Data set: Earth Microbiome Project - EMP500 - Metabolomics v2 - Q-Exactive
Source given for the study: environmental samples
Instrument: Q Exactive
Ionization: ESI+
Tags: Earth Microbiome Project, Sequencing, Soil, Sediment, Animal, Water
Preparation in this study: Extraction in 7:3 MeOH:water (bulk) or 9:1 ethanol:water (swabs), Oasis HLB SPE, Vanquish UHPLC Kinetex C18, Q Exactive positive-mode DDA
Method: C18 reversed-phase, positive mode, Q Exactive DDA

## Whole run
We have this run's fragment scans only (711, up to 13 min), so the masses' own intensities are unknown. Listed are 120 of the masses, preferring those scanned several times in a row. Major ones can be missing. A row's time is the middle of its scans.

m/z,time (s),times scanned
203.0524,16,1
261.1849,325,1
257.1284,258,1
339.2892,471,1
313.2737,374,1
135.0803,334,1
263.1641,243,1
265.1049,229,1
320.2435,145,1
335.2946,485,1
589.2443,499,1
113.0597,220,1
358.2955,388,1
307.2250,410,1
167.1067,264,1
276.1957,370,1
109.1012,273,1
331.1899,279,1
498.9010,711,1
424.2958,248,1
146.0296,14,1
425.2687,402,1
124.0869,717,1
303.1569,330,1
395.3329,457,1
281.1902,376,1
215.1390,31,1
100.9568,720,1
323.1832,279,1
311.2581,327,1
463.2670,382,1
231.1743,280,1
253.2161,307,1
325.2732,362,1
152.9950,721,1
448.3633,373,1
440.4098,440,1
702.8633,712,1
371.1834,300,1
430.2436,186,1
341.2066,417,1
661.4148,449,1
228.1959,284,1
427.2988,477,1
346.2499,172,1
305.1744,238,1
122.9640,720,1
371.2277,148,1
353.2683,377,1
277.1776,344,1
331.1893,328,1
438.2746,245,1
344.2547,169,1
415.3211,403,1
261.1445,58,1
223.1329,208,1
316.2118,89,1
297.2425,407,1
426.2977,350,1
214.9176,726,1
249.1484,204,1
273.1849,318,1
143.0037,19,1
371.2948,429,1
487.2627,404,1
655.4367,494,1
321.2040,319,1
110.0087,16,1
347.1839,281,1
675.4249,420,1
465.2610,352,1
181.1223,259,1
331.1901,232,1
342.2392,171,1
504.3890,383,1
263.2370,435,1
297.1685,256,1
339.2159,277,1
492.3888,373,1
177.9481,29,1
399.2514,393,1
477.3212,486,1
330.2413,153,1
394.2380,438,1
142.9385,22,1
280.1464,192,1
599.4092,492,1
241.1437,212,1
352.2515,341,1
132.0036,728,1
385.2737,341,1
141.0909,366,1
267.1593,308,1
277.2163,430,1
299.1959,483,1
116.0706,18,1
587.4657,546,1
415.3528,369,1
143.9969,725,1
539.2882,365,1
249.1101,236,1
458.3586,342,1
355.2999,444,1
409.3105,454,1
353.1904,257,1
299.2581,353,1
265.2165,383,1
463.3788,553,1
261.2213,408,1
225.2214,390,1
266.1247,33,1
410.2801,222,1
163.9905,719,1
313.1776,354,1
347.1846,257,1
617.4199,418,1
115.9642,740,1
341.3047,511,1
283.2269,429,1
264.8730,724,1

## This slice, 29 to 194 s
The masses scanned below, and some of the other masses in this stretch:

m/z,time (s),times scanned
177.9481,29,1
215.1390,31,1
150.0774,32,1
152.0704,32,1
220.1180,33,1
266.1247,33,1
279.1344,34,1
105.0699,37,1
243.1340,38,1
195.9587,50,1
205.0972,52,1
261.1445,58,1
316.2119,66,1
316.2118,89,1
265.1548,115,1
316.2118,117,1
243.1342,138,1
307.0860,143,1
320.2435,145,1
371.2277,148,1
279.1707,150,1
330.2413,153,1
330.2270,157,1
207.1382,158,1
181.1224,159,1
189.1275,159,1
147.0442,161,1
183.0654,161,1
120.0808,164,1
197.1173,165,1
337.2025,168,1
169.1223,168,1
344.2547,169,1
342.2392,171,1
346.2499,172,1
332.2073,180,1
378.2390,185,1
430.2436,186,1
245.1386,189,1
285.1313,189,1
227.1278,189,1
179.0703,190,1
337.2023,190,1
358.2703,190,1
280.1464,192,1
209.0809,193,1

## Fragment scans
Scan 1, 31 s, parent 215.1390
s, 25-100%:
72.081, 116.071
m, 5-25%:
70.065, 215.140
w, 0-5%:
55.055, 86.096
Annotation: [M+H]+, C10H18N2O3, O=C(C(N)C(C)C)N1CCCC1C(=O)O, Valylproline [level 2] No standard was run, so an isomer is possible.
Fragment ions:
  55.055: C4H7+
  70.065: C4H8N+ pyrrolinium (proline/pyrrolidine immonium)
  72.081: C4H10N+ valine immonium
  86.096: C5H12N+
  116.071: C5H10NO2+ (C5H9NO lost)
  215.140: C10H19N2O3+ precursor

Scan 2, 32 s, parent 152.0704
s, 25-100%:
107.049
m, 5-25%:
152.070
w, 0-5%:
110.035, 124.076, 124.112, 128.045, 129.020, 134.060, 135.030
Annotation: Composition C8H10NO2+; not identified further. (p = 1.00).
Fragment ions:
  107.049: C7H7O+ (CH3NO lost)
  152.070: C8H10NO2+ precursor

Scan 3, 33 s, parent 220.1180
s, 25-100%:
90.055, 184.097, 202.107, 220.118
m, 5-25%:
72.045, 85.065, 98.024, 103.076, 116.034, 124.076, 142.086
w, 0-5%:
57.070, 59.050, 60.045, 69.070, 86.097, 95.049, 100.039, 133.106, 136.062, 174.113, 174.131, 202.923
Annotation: pantothenic acid, C9H17NO5, [M+H]+, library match (level 2). SMILES CC(C)(CO)C(O)C(=O)NCCC(=O)O.
Fragment ions:
  57.070: C4H9+
  59.050: C3H7O+
  69.070: C5H9+
  72.045: C3H6NO+
  85.065: C5H9O+
  86.097: C5H12N+
  90.055: C3H8NO2+
  95.049: C6H7O+
  98.024: C4H4NO2+
  100.039: C4H6NO2+
  103.076: C5H11O2+
  116.034: C4H6NO3+
  124.076: C7H10NO+
  142.086: C7H12NO2+ (C2H6O3 lost)
  174.113: C8H16NO3+ (CH2O2 lost)
  184.097: C9H14NO3+ (2 H2O lost)
  202.107: C9H16NO4+ (H2O lost)
  220.118: C9H18NO5+ precursor

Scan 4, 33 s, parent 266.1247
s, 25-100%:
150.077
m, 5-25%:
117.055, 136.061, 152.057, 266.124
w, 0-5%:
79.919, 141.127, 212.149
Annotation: C11H16N5O3+; most likely C11H15N5O3 as [M+H]+. No structure assigned. (p = 0.97).
Fragment ions:
  117.055: C5H9O3+
  136.061: C5H6N5+
  150.077: C6H8N5+
  152.057: C5H6N5O+
  266.124: C11H16N5O3+ precursor

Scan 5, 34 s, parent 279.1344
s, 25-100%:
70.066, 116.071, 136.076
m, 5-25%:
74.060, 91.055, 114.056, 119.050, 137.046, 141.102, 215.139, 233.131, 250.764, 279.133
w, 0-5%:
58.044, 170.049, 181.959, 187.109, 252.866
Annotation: Level 3: C14H18N2O4 | [M+H]+ | tyrosyl-proline or isomer | NC(Cc1ccc(O)cc1)C(=O)N1CCCC1C(=O)O.
Fragment ions:
  70.066: C4H8N+
  91.055: C7H7+
  114.056: C5H8NO2+
  116.071: C5H10NO2+
  119.050: C8H7O+
  136.076: C8H10NO+
  279.133: C14H19N2O4+ precursor

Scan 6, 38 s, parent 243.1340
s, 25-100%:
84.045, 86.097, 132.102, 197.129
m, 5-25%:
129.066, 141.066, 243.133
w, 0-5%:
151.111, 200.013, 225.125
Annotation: C11H19N2O4+; most likely C11H18N2O4 as [M+H]+. No structure assigned. (p = 0.83). Likely class: Carboxylic acids and derivatives.
Fragment ions:
  84.045: C4H6NO+
  86.097: C5H12N+
  129.066: C5H9N2O2+
  132.102: C6H14NO2+
  141.066: C6H9N2O2+
  197.129: C10H17N2O2+ (CH2O2 lost)
  243.133: C11H19N2O4+ precursor
Ranked candidates for C11H18N2O4 [M+H]+:
  0.06 3-(5-butan-2-yl-3,6-dioxopiperazin-2-yl)propanoic acid, CCC(C)C1NC(=O)C(CCC(=O)O)NC1=O
  0.06 PyroglutamylIsoleucine, CCC(C)C(NC(=O)C1CCC(=O)N1)C(=O)O
  0.05 Pyroglutamylleucine, CC(C)CC(NC(=O)C1CCC(=O)N1)C(=O)O
  0.83 not listed

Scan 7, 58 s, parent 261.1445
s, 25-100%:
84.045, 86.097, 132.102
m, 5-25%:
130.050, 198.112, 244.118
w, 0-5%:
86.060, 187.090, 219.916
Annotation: Level 2: gamma-Glutamylleucine | C11H20N2O5 | [M+H]+ | CC(C)CC(NC(=O)CCC(N)C(=O)O)C(=O)O Regioisomers cannot be ruled out by MS2.
Fragment ions:
  84.045: C4H6NO+
  86.060: C4H8NO+
  86.097: C5H12N+
  130.050: C5H8NO3+
  132.102: C6H14NO2+
  198.112: C10H16NO3+ (CH5NO2 lost)
  244.118: C11H18NO5+ (NH3 lost)

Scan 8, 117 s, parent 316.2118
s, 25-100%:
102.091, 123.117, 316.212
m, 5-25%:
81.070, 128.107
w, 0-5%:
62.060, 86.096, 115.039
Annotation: C16H30NO5+; most likely C16H29NO5 as [M+H]+. No structure assigned. (p = 0.90).
Fragment ions:
  81.070: C6H9+
  102.091: C5H12NO+
  115.039: C5H7O3+
  123.117: C9H15+
  128.107: C7H14NO+
  316.212: C16H30NO5+ precursor
Ranked candidates for C16H29NO5 [M+H]+:
  0.11 COC(=O)CCC(=O)OCCN1C(C)(C)CC(O)CC1(C)C
  0.03 CC1(C)CC(OC(=O)CCCC(=O)O)CC(C)(C)N1CCO (in silico)
  0.03 COC(=O)CCC(=O)OC1CC(C)(C)N(CCO)C(C)(C)C1 (in silico)
  0.83 not listed

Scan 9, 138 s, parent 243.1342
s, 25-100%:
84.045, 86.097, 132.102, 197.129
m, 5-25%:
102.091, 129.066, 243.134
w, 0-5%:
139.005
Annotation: Composition C11H19N2O4+; not identified further. (p = 1.00).
Fragment ions:
  84.045: C4H6NO+
  86.097: C5H12N+
  102.091: C5H12NO+
  129.066: C5H9N2O2+
  132.102: C6H14NO2+
  197.129: C10H17N2O2+ (CH2O2 lost)
  243.134: C11H19N2O4+ precursor

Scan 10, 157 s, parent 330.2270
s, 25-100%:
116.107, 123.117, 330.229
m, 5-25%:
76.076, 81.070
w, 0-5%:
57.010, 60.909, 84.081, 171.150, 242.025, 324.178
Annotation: C17H32NO5+; most likely C17H31NO5 as [M+H]+. No structure assigned. (p = 0.95).
Fragment ions:
  76.076: C3H10NO+
  81.070: C6H9+
  116.107: C6H14NO+
  123.117: C9H15+
  330.229: C17H32NO5+ precursor
Ranked candidates for C17H31NO5 [M+H]+:
  0.09 COCCN1C(C)(C)CC(OC(=O)CCCC(=O)O)CC1(C)C (in silico)
  0.06 COCCN1C(C)(C)CC(OC(=O)CCC(=O)OC)CC1(C)C (in silico)
  0.85 not listed

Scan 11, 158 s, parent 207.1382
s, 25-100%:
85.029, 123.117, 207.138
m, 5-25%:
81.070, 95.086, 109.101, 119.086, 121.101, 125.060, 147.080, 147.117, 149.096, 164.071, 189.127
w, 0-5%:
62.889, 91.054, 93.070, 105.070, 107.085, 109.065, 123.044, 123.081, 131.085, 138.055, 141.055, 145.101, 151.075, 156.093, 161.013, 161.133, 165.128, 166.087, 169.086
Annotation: Composition C13H19O2+; not identified further. (p = 0.99).
Fragment ions:
  81.070: C6H9+
  85.029: C4H5O2+
  95.086: C7H11+
  107.085: C8H11+
  109.101: C8H13+ (C5H6O2 lost)
  119.086: C9H11+ (C4H8O2 lost)
  123.081: C8H11O+ (C5H8O lost)
  123.117: C9H15+ (C4H4O2 lost)
  125.060: C7H9O2+ (C6H10 lost)
  147.080: C10H11O+ (C3H8O lost)
  147.117: C11H15+ (C2H4O2 lost)
  149.096: C10H13O+ (C3H6O lost)
  151.075: C9H11O2+ (C4H8 lost)
  189.127: C13H17O+ (H2O lost)
  207.138: C13H19O2+ precursor

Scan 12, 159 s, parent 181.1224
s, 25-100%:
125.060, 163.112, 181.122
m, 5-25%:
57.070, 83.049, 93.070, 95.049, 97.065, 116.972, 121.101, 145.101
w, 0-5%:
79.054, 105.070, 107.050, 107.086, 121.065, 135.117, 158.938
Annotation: C11H17O2+; most likely C11H16O2 as [M+H]+. No structure assigned. (p = 0.95).
Fragment ions:
  57.070: C4H9+
  83.049: C5H7O+ (C6H10O lost)
  93.070: C7H9+ (C4H8O2 lost)
  95.049: C6H7O+ (C5H10O lost)
  97.065: C6H9O+ (C5H8O lost)
  121.065: C8H9O+ (C3H8O lost)
  125.060: C7H9O2+ (C4H8 lost)
  145.101: C11H13+ (2 H2O lost)
  163.112: C11H15O+ (H2O lost)
  181.122: C11H17O2+ precursor
Ranked candidates for C11H16O2 [M+H]+:
  0.09 3-methyl-1-(7-oxabicyclo[2.2.1]heptan-2-yl)but-2-en-1-one, CC(C)=CC(=O)C1CC2CCC1O2
  0.06 2,2-dimethyl-5,6,7,8-tetrahydro-3H-chromen-4-one, CC1(C)CC(=O)C2=C(CCCC2)O1
  0.03 CC(C)=CC(=O)CC1CCCC1=O (in silico)
  0.82 not listed

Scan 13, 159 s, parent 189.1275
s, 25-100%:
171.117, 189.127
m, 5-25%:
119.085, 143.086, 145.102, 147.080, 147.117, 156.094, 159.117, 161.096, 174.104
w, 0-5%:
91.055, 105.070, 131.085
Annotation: Composition C13H17O+; not identified further. (p = 1.00).
Fragment ions:
  91.055: C7H7+ (C6H10O lost)
  105.070: C8H9+ (C5H8O lost)
  119.085: C9H11+ (C4H6O lost)
  131.085: C10H11+ (C3H6O lost)
  143.086: C11H11+ (C2H6O lost)
  145.102: C11H13+ (C2H4O lost)
  147.080: C10H11O+ (C3H6 lost)
  147.117: C11H15+ (C2H2O lost)
  156.094: C12H12+•
  159.117: C12H15+ (CH2O lost)
  161.096: C11H13O+ (C2H4 lost)
  171.117: C13H15+ (H2O lost)
  174.104: C12H14O+•
  189.127: C13H17O+ precursor

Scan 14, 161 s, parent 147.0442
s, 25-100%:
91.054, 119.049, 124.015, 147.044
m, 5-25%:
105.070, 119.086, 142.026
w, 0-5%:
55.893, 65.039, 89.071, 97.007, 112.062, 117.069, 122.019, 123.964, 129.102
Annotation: Composition C9H7O2+; not identified further. (p = 1.00).
Fragment ions:
  91.054: C7H7+ (C2O2 lost)
  119.049: C8H7O+ (CO lost)
  147.044: C9H7O2+ precursor

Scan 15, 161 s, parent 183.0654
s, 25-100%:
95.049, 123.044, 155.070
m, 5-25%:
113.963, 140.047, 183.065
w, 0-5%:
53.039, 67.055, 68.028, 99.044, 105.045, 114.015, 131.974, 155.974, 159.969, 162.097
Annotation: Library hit: Syringaldehyde; C9H10O4; [M+H]+; COc1cc(C=O)cc(OC)c1O.
Fragment ions:
  53.039: C4H5+
  67.055: C5H7+
  95.049: C6H7O+ (C3H4O3 lost)
  123.044: C7H7O2+ (C2H4O2 lost)
  140.047: C7H8O3+•
  155.070: C8H11O3+ (CO lost)
  183.065: C9H11O4+ precursor

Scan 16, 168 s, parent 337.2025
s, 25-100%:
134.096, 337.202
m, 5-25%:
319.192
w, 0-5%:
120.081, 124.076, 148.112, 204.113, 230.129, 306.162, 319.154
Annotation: C20H25N4O+; most likely C20H24N4O as [M+H]+. No structure assigned. (p = 0.88).
Fragment ions:
  120.081: C8H10N+
  124.076: C7H10NO+
  134.096: C9H12N+
  230.129: C13H16N3O+
  319.192: C20H23N4+ (H2O lost)
  337.202: C20H25N4O+ precursor

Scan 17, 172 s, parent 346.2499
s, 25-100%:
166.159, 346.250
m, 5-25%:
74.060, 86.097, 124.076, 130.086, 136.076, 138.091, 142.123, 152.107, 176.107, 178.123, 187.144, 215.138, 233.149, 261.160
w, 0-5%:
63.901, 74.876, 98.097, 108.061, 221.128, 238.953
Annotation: By mass alone: 166.159 C11H20N+, 152.107 C9H14NO+, 142.123 C8H16NO+, 138.091 C8H12NO+, 136.076 C8H10NO+, 130.086 C6H12NO2+, 124.076 C7H10NO+, 86.097 C5H12N+, 74.060 C3H8NO+. Commonly read as 86.097 (leucine or isoleucine immonium), though other structures fit.

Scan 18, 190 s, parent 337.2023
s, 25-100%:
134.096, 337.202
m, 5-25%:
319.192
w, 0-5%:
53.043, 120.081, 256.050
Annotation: C20H25N4O+; most likely C20H24N4O as [M+H]+. No structure assigned. (p = 0.89).
Fragment ions:
  120.081: C8H10N+
  134.096: C9H12N+
  319.192: C20H23N4+ (H2O lost)
  337.202: C20H25N4O+ precursor

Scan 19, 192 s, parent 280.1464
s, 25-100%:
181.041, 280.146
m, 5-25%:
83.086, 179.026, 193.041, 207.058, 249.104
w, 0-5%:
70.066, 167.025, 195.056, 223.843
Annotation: C16H23ClNO+; most likely C16H22ClNO as [M+H]+. No structure assigned. (p = 0.80).
Fragment ions:
  70.066: C4H8N+
  83.086: C6H11+
  167.025: C9H8ClO+
  179.026: C10H8ClO+
  181.041: C10H10ClO+ (C6H13N lost)
  193.041: C11H10ClO+ (C5H13N lost)
  207.058: C12H12ClO+ (C4H11N lost)
  249.104: C15H18ClO+ (CH5N lost)
  280.146: C16H23ClNO+ precursor
Ranked candidates for C16H22ClNO [M+H]+:
  0.16 CNC(c1cc(Cl)cc2c1OCC2)C1(C)CCCC1
  0.09 CC(C)=CCOc1ccc(Cl)c2c1CCN(C)CC2
  0.07 CC1(C(N)c2cc(Cl)cc3c2OCC3)CCCCC1
  0.68 not listed

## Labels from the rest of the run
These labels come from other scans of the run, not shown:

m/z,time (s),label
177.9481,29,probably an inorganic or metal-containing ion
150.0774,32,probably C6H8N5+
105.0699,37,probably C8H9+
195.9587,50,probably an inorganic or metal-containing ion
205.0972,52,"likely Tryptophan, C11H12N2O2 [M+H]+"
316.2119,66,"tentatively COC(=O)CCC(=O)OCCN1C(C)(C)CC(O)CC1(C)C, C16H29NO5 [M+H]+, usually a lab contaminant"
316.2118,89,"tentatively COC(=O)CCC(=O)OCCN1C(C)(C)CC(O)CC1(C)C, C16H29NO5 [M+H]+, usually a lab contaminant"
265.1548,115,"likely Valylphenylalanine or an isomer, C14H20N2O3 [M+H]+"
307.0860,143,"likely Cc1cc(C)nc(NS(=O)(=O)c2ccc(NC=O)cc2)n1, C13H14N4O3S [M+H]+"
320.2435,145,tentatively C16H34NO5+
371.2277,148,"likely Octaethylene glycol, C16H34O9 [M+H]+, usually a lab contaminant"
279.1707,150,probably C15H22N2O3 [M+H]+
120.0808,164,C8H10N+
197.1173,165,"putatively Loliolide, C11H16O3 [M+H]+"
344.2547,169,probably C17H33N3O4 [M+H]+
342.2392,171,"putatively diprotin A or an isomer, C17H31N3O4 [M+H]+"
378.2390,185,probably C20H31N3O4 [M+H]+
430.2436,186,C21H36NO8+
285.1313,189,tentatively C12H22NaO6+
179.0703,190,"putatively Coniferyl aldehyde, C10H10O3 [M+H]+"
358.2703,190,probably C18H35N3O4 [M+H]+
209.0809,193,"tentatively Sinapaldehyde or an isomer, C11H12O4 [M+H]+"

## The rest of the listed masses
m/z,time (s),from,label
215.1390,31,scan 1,"putatively Valylproline, C10H18N2O3 [M+H]+"
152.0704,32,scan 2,C8H10NO2+
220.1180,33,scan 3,"putatively pantothenic acid, C9H17NO5 [M+H]+"
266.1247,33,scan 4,probably C11H15N5O3 [M+H]+
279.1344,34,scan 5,"tentatively tyrosyl-proline or an isomer, C14H18N2O4 [M+H]+"
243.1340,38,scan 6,probably C11H18N2O4 [M+H]+
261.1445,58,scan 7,"putatively gamma-Glutamylleucine or an isomer, C11H20N2O5 [M+H]+"
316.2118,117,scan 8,probably C16H29NO5 [M+H]+
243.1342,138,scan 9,C11H19N2O4+
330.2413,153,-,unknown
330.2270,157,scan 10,probably C17H31NO5 [M+H]+
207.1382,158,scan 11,C13H19O2+
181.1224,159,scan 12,probably C11H16O2 [M+H]+
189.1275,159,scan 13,C13H17O+
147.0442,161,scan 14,C9H7O2+
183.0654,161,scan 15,"putatively Syringaldehyde, C9H10O4 [M+H]+"
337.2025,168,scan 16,probably C20H24N4O [M+H]+
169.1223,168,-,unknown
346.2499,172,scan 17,unknown
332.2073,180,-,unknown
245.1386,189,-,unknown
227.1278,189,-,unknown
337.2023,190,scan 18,probably C20H24N4O [M+H]+
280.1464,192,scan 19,probably C16H22ClNO [M+H]+